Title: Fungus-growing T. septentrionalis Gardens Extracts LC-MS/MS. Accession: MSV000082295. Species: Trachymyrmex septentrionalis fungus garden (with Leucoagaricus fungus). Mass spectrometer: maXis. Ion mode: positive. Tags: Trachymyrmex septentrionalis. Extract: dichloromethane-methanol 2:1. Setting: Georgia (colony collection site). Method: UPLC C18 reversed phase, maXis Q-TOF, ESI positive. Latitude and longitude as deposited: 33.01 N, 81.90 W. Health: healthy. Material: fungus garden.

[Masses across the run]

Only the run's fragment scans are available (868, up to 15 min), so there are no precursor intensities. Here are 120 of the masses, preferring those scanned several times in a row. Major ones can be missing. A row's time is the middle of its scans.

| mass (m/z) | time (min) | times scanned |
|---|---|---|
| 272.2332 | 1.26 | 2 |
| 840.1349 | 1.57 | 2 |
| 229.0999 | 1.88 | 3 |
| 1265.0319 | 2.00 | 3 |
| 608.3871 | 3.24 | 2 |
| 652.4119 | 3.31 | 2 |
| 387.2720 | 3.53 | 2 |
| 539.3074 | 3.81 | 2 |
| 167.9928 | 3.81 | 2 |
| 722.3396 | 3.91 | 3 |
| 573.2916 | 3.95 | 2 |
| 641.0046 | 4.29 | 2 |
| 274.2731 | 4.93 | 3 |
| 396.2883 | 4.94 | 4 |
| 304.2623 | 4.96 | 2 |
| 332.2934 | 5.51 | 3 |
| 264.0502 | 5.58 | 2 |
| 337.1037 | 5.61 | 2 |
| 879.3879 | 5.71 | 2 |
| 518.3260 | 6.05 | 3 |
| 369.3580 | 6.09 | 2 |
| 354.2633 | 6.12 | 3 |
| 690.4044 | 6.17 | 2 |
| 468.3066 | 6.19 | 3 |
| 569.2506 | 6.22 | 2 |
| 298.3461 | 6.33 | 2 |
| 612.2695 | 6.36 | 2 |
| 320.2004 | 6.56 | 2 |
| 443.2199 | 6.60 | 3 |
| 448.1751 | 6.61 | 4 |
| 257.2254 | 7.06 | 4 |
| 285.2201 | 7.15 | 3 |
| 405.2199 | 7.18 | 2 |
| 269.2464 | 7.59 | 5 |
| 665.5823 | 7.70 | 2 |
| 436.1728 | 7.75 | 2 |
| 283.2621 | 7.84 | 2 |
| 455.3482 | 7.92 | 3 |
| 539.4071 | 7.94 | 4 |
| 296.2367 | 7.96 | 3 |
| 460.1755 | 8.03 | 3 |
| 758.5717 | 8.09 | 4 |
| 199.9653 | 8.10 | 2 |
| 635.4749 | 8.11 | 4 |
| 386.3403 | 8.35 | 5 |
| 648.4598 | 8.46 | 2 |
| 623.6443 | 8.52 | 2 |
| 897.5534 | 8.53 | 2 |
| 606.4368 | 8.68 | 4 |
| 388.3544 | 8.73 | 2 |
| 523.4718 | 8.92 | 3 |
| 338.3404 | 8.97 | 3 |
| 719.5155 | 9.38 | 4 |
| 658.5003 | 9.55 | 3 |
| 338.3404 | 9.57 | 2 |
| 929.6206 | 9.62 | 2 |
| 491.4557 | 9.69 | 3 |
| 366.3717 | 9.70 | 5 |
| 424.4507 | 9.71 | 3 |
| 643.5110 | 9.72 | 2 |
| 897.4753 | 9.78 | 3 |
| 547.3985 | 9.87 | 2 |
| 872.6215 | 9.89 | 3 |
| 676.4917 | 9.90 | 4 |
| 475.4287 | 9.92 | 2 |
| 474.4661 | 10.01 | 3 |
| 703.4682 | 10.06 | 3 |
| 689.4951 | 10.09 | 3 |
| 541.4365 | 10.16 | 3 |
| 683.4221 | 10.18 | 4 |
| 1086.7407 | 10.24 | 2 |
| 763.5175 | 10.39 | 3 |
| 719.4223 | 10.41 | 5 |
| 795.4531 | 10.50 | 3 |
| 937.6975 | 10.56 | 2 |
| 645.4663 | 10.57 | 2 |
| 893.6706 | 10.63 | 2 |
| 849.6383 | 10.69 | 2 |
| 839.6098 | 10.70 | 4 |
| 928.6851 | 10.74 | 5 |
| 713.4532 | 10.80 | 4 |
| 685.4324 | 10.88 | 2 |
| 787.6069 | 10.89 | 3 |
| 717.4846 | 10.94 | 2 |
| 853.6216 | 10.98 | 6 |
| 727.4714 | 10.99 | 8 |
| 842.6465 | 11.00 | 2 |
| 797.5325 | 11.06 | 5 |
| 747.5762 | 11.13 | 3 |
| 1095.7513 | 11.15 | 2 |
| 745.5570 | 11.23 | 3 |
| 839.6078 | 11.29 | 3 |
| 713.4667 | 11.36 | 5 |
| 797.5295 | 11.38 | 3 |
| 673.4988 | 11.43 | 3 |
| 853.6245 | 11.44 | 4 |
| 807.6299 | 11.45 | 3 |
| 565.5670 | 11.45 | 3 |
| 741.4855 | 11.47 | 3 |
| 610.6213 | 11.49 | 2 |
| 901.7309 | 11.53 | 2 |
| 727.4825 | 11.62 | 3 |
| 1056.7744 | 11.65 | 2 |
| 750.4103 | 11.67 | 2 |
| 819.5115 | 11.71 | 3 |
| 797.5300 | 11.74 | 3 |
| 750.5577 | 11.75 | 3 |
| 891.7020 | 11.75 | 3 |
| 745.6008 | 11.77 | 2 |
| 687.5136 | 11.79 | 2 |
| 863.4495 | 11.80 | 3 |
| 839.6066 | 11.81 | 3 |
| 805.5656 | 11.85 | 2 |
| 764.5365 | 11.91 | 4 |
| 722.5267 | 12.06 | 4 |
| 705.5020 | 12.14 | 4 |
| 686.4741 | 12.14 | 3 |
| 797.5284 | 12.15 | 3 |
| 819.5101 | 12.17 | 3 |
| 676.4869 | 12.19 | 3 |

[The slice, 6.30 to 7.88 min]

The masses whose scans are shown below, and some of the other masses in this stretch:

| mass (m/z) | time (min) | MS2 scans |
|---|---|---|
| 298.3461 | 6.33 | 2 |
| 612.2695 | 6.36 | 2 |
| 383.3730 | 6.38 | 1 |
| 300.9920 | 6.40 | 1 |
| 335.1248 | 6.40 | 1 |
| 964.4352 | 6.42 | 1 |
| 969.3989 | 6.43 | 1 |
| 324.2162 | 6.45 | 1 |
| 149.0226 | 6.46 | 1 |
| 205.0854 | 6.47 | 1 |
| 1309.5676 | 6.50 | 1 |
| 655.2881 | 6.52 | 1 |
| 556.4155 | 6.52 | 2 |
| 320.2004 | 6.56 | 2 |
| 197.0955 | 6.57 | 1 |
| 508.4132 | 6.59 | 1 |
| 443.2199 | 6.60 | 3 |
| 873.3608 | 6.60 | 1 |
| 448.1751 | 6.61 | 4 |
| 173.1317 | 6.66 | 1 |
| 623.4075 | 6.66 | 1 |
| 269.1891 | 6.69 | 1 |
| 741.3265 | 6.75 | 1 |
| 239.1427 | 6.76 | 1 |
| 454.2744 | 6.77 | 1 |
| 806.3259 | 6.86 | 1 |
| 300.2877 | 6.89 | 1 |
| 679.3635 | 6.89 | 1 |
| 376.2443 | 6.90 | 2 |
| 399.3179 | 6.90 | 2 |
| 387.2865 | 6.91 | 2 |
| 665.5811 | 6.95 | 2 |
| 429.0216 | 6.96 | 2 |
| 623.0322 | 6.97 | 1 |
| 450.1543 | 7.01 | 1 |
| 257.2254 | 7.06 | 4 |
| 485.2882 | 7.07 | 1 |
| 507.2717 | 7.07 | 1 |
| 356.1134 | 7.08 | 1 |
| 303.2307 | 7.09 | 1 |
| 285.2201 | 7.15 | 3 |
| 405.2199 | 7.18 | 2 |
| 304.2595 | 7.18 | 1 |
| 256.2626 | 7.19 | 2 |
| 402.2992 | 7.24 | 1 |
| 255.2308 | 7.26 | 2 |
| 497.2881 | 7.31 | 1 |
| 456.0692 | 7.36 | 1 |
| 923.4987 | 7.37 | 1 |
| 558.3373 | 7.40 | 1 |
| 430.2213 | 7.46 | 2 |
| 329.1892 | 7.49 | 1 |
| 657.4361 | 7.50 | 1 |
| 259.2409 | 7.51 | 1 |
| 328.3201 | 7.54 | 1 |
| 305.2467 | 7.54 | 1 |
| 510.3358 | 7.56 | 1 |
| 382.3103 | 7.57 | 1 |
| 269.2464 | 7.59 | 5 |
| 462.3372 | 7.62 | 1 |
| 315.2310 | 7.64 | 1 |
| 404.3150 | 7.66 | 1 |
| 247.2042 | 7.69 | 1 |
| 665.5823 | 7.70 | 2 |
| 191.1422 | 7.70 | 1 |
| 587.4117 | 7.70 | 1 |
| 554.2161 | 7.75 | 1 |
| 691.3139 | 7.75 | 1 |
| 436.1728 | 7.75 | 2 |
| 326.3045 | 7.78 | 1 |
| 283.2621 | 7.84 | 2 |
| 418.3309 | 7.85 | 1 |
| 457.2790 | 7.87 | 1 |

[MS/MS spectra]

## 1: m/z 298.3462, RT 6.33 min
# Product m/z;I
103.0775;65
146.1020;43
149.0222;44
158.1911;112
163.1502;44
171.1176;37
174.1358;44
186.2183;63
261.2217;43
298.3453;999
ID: Best ion formula, uncertain: C20H44N+.

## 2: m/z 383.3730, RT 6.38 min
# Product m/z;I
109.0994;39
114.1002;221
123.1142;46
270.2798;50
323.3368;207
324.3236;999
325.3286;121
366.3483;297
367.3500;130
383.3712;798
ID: Losses from the precursor: NH3 to 366.3483. Ranked ion formulas (unconfirmed): C22H47N4O+, score 0.68. The first would be C22H46N4O as [M+H]+. Assuming C22H47N4O+: assigned product ions: 366.3483 C22H44N3O+, 270.2798 C17H36NO+. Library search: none.

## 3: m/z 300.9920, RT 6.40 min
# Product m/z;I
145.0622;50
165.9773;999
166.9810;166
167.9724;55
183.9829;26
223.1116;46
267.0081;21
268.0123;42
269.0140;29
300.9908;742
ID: Likely formula C14H8N2S3 ([M+H]+, ion C14H9N2S3+). A better scan would help confirm this. Estimated probability 0.84.
Assigned peaks:
- m/z 165.9773 C7H4NS2+ (C7H5NS lost)
- m/z 300.9908 C14H9N2S3+ (precursor)

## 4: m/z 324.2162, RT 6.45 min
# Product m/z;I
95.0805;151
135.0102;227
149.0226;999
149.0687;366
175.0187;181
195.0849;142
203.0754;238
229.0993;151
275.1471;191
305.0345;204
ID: Best ion formula, uncertain: C18H30NO4+.

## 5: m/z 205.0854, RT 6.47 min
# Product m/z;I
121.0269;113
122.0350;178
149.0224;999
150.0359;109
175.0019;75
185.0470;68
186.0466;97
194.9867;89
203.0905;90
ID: Likely formula C12H12O3 ([M+H]+, ion C12H13O3+). Estimated probability 0.88.
Assigned peaks:
- m/z 149.0224 C8H5O3+ (C4H8 lost)
Ranked candidates for C12H14O4 [M+H-H2O]+:
- Diethyl phthalate, CCOC(=O)c1ccccc1C(=O)OCC 18%
- not listed 82%

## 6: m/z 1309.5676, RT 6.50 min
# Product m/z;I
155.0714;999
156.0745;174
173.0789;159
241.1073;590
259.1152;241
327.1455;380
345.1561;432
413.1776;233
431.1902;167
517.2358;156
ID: Best ion formula, uncertain: C60H93O31+. Estimated probability 0.62.
Assigned peaks:
- m/z 155.0714 C8H11O3+
- m/z 241.1073 C12H17O5+
- m/z 327.1455 C16H23O7+
- m/z 345.1561 C16H25O8+
- m/z 413.1776 C27H25O4+
- m/z 431.1902 C20H31O10+
- m/z 517.2358 C35H33O4+
Ranked candidates for C60H92O31 [M+H]+:
- CC(O)CC(=O)OC(C)CC(=O)OC(C)CC(=O)OC(C)CC(=O)OC(C)CC(=O)OC(C)CC(=O)OC(C)CC(=O)OC(C)CC(=O)OC(C)CC(=O)OC(C)CC(=O)OC(C)CC(=O)OC(C)CC(=O)OC(C)CC(=O)OC(C)CC(=O)OC(C)CC(=O)O (in silico) 18%
- not listed 82%

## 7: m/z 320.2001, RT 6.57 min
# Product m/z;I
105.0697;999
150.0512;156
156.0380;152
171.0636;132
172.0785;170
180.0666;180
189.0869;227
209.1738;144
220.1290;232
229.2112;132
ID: The ion is C22H26NO+. A better scan would help confirm this. Some main peaks are unassigned, so the spectrum may be mixed.

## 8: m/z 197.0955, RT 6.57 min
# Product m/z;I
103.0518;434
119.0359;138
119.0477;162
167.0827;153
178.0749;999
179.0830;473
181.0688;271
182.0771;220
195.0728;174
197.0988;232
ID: Best ion formula, uncertain: C14H13O+. Some main peaks are unassigned, so the spectrum may be mixed.

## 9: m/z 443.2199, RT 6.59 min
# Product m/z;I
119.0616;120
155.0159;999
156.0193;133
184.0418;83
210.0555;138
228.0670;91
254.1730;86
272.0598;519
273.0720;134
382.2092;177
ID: Best ion formula, uncertain: C21H35N2O6S+. Estimated probability 0.58.
Assigned peaks:
- m/z 119.0616 C7H7N2+
- m/z 155.0159 C7H7O2S+
- m/z 184.0418 C8H10NO2S+
- m/z 210.0555 C13H8NO2+
- m/z 228.0670 C13H10NO3+
- m/z 272.0598 C11H14NO5S+ (C10H21NO lost)
- m/z 382.2092 C19H30N2O6+•
Ranked candidates for C21H34N2O6S [M+H]+:
- Cc1ccc(S(=O)(=O)NC(CC(C)C)C(=O)N2CCOCCOCCOCC2)cc1 20%
- COc1ccc(S(=O)N(CCCNC(=O)OC2COCC2CCO)CC(C)C)cc1 4%
- not listed 76%

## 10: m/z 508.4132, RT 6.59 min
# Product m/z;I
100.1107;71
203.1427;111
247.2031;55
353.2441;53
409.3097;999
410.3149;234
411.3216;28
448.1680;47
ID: Best ion formula, uncertain: C34H54NO2+. Estimated probability 0.60.
Assigned peaks:
- m/z 203.1427 C14H19O+
- m/z 409.3097 C28H41O2+ (C6H13N lost)

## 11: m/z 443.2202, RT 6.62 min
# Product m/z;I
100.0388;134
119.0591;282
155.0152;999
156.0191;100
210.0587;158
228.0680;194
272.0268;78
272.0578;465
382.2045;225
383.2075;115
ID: Best ion formula, uncertain: C21H35N2O6S+. Estimated probability 0.52.
Assigned peaks:
- m/z 100.0388 C4H6NO2+
- m/z 155.0152 C7H7O2S+
- m/z 210.0587 C10H12NO2S+
- m/z 228.0680 C10H14NO3S+
- m/z 272.0578 C11H14NO5S+ (C10H21NO lost)
- m/z 382.2045 C20H32NO4S+ (CH3NO2 lost)
Ranked candidates for C21H34N2O6S [M+H]+:
- Cc1ccc(S(=O)(=O)NC(CC(C)C)C(=O)N2CCOCCOCCOCC2)cc1 19%
- not listed 81%

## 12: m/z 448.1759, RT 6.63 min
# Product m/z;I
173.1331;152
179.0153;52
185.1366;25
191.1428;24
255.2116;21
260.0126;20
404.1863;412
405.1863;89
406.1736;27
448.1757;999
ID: Losses from the precursor: CO2 to 404.1863. Small ions: 173.1331 C13H17+. No formula scored well. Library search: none.

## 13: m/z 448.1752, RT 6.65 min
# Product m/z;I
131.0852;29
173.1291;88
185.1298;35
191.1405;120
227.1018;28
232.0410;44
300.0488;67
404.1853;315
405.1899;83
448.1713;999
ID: Losses from the precursor: CO2 to 404.1853. Small ions: 131.0852 C10H11+. No formula scored well. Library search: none.

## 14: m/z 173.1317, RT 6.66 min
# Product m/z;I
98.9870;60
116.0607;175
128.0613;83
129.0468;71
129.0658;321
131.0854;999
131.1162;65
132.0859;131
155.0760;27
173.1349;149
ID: The ion is C13H17+. A better scan would help confirm this. Estimated probability 0.94.
Assigned peaks:
- m/z 131.0854 C10H11+ (C3H6 lost)

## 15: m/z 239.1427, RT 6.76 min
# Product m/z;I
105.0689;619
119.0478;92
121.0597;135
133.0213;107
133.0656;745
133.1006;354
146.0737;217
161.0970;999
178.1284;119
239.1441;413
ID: Likely formula C17H18O ([M+H]+, ion C17H19O+). Estimated probability 0.74.
Assigned peaks:
- m/z 105.0689 C8H9+ (C9H10O lost)
- m/z 133.0656 C9H9O+ (C8H10 lost)
- m/z 133.1006 C10H13+ (C7H6O lost)
- m/z 146.0737 C10H10O+•
- m/z 161.0970 C11H13O+ (C6H6 lost)
- m/z 239.1441 C17H19O+ (precursor)

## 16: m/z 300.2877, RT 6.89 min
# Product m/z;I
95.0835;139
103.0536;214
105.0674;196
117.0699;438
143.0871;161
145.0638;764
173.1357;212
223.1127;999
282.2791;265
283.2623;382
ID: The ion is C18H38NO2+. A better scan would help confirm this. Some main peaks are unassigned, so the spectrum may be mixed.

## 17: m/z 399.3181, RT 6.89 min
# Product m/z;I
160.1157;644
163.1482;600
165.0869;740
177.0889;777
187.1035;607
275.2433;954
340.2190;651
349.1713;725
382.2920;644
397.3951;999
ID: Losses from the precursor: NH3 to 382.2920. Small ions: 163.1482 C12H19+. No formula scored well. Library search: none.

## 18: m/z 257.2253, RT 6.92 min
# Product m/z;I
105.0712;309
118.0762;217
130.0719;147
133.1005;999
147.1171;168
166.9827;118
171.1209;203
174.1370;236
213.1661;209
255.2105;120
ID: Best ion formula, uncertain: C19H29+.

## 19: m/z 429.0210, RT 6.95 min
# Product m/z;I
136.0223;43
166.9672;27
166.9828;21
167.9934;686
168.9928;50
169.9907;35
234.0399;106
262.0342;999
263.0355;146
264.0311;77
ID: Ranked ion formulas (unconfirmed): C10H15N4O11P2+, score 0.29. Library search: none.

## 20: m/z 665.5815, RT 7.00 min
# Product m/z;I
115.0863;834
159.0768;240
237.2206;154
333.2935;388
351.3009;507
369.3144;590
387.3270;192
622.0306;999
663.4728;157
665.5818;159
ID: Best ion formula, uncertain: C40H77N2O5+. Estimated probability 0.58.
Assigned peaks:
- m/z 115.0863 C5H11N2O+
- m/z 159.0768 C6H11N2O3+
- m/z 237.2206 C16H29O+
- m/z 351.3009 C21H39N2O2+
- m/z 369.3144 C21H41N2O3+
- m/z 665.5818 C40H77N2O5+ (precursor)
Ranked candidates for C40H76N2O5 [M+H]+:
- CCCCCCCCCCCCCC(CC(=O)NC(CCCN)C(=O)O)OC(=O)CCCCCCCCCC1CC1CCCCCC 18%
- CCCCCCCCCC=CCCCCCCCC(=O)OC(CCCCCCCC)CCCCCCC(=O)NC(CCCN)C(=O)O 7%
- not listed 75%

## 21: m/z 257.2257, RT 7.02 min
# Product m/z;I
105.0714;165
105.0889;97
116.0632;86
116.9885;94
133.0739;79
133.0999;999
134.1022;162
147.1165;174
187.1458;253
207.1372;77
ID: Best ion formula, uncertain: C19H29+.

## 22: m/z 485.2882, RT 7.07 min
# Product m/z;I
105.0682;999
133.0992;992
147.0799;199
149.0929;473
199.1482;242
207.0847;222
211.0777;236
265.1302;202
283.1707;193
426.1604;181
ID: Best ion formula, uncertain: C29H41O6+. A better scan would help confirm this. Some main peaks are unassigned, so the spectrum may be mixed.

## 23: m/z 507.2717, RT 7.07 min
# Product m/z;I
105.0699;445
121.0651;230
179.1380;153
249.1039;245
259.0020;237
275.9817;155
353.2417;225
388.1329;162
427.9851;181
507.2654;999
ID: Small ions: 105.0699 C8H9+. No formula scored well. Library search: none.

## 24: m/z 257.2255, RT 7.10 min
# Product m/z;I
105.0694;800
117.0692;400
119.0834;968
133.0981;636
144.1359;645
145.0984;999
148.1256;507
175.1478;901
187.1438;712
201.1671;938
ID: Best ion formula, uncertain: C19H29+. Possibly formed in the source. Some main peaks are unassigned, so the spectrum may be mixed.

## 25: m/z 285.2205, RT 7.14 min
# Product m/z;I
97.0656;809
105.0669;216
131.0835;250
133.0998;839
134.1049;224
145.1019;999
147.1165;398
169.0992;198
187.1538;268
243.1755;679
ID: The ion is C20H29O+.

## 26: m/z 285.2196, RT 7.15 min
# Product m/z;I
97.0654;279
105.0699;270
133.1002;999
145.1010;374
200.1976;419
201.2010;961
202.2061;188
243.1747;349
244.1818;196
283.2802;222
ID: The ion is C20H29O+. A better scan would help confirm this.

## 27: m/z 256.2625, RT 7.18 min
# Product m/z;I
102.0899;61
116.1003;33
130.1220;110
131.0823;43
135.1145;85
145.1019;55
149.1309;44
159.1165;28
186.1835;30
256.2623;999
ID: Likely formula C16H33NO ([M+H]+, ion C16H34NO+).

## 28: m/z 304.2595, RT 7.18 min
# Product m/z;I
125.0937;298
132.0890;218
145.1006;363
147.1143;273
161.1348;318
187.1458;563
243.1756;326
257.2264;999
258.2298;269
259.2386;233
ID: The ion is C18H35NNaO+. This ion alone may not settle the call.

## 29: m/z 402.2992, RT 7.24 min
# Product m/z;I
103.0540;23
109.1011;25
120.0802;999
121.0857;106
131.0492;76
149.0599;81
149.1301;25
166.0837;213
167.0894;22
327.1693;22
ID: Tentatively the lipid FA 16:1 amide of phenylalanine (C25H39NO3, [M+H]+). Estimated probability 0.65.
Assigned peaks:
- m/z 120.0802 C8H10N+
- m/z 131.0492 C9H7O+
- m/z 149.0599 C9H9O2+

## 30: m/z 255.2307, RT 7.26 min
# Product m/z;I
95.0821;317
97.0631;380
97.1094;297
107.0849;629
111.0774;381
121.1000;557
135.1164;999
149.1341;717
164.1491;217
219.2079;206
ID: Likely formula C16H30O2 ([M+H]+, ion C16H31O2+). Some main peaks are unassigned, so the spectrum may be mixed.

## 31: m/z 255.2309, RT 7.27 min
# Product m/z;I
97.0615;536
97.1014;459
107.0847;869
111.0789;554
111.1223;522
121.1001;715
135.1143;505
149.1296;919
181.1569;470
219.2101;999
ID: The ion is C16H31O2+. Some main peaks are unassigned, so the spectrum may be mixed.

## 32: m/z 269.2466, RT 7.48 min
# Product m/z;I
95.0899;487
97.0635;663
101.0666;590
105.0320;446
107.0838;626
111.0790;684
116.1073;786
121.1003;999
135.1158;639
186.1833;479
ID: Likely formula C17H32O2 ([M+H]+, ion C17H33O2+). Some main peaks are unassigned, so the spectrum may be mixed.

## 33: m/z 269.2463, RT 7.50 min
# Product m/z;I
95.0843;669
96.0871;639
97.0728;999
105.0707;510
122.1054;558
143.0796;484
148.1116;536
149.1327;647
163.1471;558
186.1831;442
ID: The ion is C17H33O2+. A better scan would help confirm this. Some main peaks are unassigned, so the spectrum may be mixed.

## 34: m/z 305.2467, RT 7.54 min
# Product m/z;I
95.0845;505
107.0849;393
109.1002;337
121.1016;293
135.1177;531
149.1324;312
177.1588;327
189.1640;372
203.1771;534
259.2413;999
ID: The ion is C20H33O2+. Estimated probability 1.00.
Assigned peaks:
- m/z 95.0845 C7H11+
- m/z 107.0849 C8H11+ (C12H22O2 lost)
- m/z 109.1002 C8H13+ (C12H20O2 lost)
- m/z 121.1016 C9H13+ (C11H20O2 lost)
- m/z 135.1177 C10H15+ (C10H18O2 lost)
- m/z 149.1324 C11H17+ (C9H16O2 lost)
- m/z 189.1640 C14H21+ (C6H12O2 lost)
- m/z 259.2413 C19H31+ (CH2O2 lost)

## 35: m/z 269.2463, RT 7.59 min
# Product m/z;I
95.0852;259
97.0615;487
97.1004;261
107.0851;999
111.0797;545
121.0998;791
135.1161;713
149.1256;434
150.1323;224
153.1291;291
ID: Tentatively the lipid FA 16:1 methyl ester (C17H32O2, [M+H]+).

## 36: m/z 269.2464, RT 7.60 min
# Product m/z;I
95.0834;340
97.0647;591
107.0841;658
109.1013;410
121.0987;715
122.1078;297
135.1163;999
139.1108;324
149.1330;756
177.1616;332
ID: The ion is C17H33O2+.

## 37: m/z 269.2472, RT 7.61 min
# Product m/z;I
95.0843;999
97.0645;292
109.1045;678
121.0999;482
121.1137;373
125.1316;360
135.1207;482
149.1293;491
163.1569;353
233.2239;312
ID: Likely formula C17H32O2 ([M+H]+, ion C17H33O2+). Some main peaks are unassigned, so the spectrum may be mixed.

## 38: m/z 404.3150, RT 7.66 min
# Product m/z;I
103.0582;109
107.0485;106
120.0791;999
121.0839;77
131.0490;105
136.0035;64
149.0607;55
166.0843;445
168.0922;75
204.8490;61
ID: The ion is C25H42NO3+. Estimated probability 1.00. Class: Carboxylic acids and derivatives.
Assigned peaks:
- m/z 107.0485 C7H7O+
- m/z 131.0490 C9H7O+
- m/z 149.0607 C9H9O2+

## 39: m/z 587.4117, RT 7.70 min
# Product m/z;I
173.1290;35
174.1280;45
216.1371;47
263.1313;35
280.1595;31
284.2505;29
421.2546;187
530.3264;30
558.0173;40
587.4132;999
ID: Small ions: 174.1280 C12H16N+. No formula scored well. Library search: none.

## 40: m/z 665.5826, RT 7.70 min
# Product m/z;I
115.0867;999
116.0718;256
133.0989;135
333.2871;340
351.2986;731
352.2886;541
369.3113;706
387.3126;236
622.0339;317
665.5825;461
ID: Best ion formula, uncertain: C40H77N2O5+. Estimated probability 0.64.
Assigned peaks:
- m/z 115.0867 C5H11N2O+
- m/z 116.0718 C5H10NO2+
- m/z 351.2986 C21H39N2O2+
- m/z 352.2886 C24H36N2+•
- m/z 369.3113 C21H41N2O3+
- m/z 387.3126 C22H43O5+
- m/z 665.5825 C40H77N2O5+ (precursor)
Ranked candidates for C40H76N2O5 [M+H]+:
- CCCCCCCCCCCCCC(CC(=O)NC(CCCN)C(=O)O)OC(=O)CCCCCCCCCC1CC1CCCCCC 19%
- CCCCCCCCCC=CCCCCCCCC(=O)OC(CCCCCCCC)CCCCCCC(=O)NC(CCCN)C(=O)O 11%
- not listed 70%

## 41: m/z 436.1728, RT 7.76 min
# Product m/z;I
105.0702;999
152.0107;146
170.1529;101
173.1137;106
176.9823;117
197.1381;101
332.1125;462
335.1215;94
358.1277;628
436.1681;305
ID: Losses from the precursor: C6H6 to 358.1277. Small ions: 105.0702 C8H9+. No formula scored well. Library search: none.

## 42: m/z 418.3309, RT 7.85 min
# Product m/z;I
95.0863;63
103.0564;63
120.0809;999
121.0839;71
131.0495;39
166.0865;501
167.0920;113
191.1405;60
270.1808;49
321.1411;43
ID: Small ions: 120.0809 C8H10N+, 95.0863 C7H11+. Possible markers: 120.0809 (phenylalanine immonium). No formula scored well. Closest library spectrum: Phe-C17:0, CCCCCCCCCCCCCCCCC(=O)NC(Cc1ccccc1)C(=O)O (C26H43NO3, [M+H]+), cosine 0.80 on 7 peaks; too weak to name it.

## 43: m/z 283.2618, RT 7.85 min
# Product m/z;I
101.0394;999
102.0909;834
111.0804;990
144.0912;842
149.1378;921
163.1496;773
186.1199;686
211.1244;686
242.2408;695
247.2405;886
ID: Likely formula C18H34O2 ([M+H]+, ion C18H35O2+). Some main peaks are unassigned, so the spectrum may be mixed.

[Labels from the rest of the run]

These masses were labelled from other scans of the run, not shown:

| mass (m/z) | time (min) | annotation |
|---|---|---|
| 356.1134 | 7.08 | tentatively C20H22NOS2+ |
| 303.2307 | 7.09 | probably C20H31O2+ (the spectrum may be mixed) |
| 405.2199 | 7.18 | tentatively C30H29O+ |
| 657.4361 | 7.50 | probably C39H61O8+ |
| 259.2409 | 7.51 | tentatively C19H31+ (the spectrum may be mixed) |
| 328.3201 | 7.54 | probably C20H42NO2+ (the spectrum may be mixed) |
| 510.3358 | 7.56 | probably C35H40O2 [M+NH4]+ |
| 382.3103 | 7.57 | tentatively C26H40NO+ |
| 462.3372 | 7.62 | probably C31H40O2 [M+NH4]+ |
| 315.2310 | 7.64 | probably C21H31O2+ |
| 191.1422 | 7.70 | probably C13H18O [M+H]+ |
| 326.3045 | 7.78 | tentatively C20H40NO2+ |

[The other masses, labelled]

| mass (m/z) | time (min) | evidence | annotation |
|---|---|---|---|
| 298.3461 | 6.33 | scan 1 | tentatively C20H44N+ |
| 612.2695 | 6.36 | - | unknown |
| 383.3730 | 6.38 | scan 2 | unknown |
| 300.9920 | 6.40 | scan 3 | probably C14H8N2S3 [M+H]+ |
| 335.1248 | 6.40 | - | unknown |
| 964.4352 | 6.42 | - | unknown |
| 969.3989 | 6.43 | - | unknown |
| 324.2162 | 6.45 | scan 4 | tentatively C18H30NO4+ |
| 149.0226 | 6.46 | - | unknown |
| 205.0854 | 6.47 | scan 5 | probably C12H12O3 [M+H]+ |
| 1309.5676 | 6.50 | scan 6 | tentatively C60H93O31+ |
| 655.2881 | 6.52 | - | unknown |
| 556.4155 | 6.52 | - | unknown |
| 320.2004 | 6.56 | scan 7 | probably C22H26NO+ (the spectrum may be mixed) |
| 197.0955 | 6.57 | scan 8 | tentatively C14H13O+ (the spectrum may be mixed) |
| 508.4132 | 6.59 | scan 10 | tentatively C34H54NO2+ |
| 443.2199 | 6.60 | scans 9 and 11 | tentatively C21H35N2O6S+ |
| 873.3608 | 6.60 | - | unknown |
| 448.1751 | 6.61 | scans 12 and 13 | unknown |
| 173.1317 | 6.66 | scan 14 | probably C13H17+ |
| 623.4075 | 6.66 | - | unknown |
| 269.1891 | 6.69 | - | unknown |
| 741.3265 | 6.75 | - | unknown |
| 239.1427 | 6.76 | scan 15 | probably C17H18O [M+H]+ |
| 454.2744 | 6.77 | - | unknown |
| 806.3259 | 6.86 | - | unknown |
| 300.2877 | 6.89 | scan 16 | probably C18H38NO2+ (the spectrum may be mixed) |
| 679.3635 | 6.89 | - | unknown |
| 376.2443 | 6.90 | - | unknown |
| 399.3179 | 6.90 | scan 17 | unknown |
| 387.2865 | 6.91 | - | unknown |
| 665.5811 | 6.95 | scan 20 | tentatively C40H77N2O5+ |
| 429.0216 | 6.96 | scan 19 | unknown |
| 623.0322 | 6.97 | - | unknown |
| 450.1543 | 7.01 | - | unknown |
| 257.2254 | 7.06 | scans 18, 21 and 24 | tentatively C19H29+ |
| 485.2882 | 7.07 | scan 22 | tentatively C29H41O6+ (the spectrum may be mixed) |
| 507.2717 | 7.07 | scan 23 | unknown |
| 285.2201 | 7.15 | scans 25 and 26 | probably C20H29O+ |
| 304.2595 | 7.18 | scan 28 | probably C18H35NNaO+ |
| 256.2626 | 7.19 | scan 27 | probably C16H33NO [M+H]+ |
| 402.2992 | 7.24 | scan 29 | tentatively FA 16:1 amide of phenylalanine, C25H39NO3 [M+H]+ |
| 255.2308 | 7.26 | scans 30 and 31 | probably C16H30O2 [M+H]+ (the spectrum may be mixed) |
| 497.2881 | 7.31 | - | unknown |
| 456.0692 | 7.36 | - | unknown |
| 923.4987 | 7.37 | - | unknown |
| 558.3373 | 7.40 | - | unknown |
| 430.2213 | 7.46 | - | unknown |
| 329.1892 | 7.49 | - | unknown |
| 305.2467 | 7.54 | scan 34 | C20H33O2+ |
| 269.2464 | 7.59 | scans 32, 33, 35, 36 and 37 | tentatively FA 16:1 methyl ester, C17H32O2 [M+H]+ |
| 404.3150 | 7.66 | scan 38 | C25H42NO3+ |
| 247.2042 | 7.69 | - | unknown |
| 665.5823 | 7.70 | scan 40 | tentatively C40H77N2O5+ |
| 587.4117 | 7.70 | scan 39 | unknown |
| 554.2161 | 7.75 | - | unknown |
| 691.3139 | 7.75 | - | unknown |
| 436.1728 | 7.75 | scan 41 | unknown |
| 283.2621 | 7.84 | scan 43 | probably C18H34O2 [M+H]+ (the spectrum may be mixed) |
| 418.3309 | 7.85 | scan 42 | unknown |
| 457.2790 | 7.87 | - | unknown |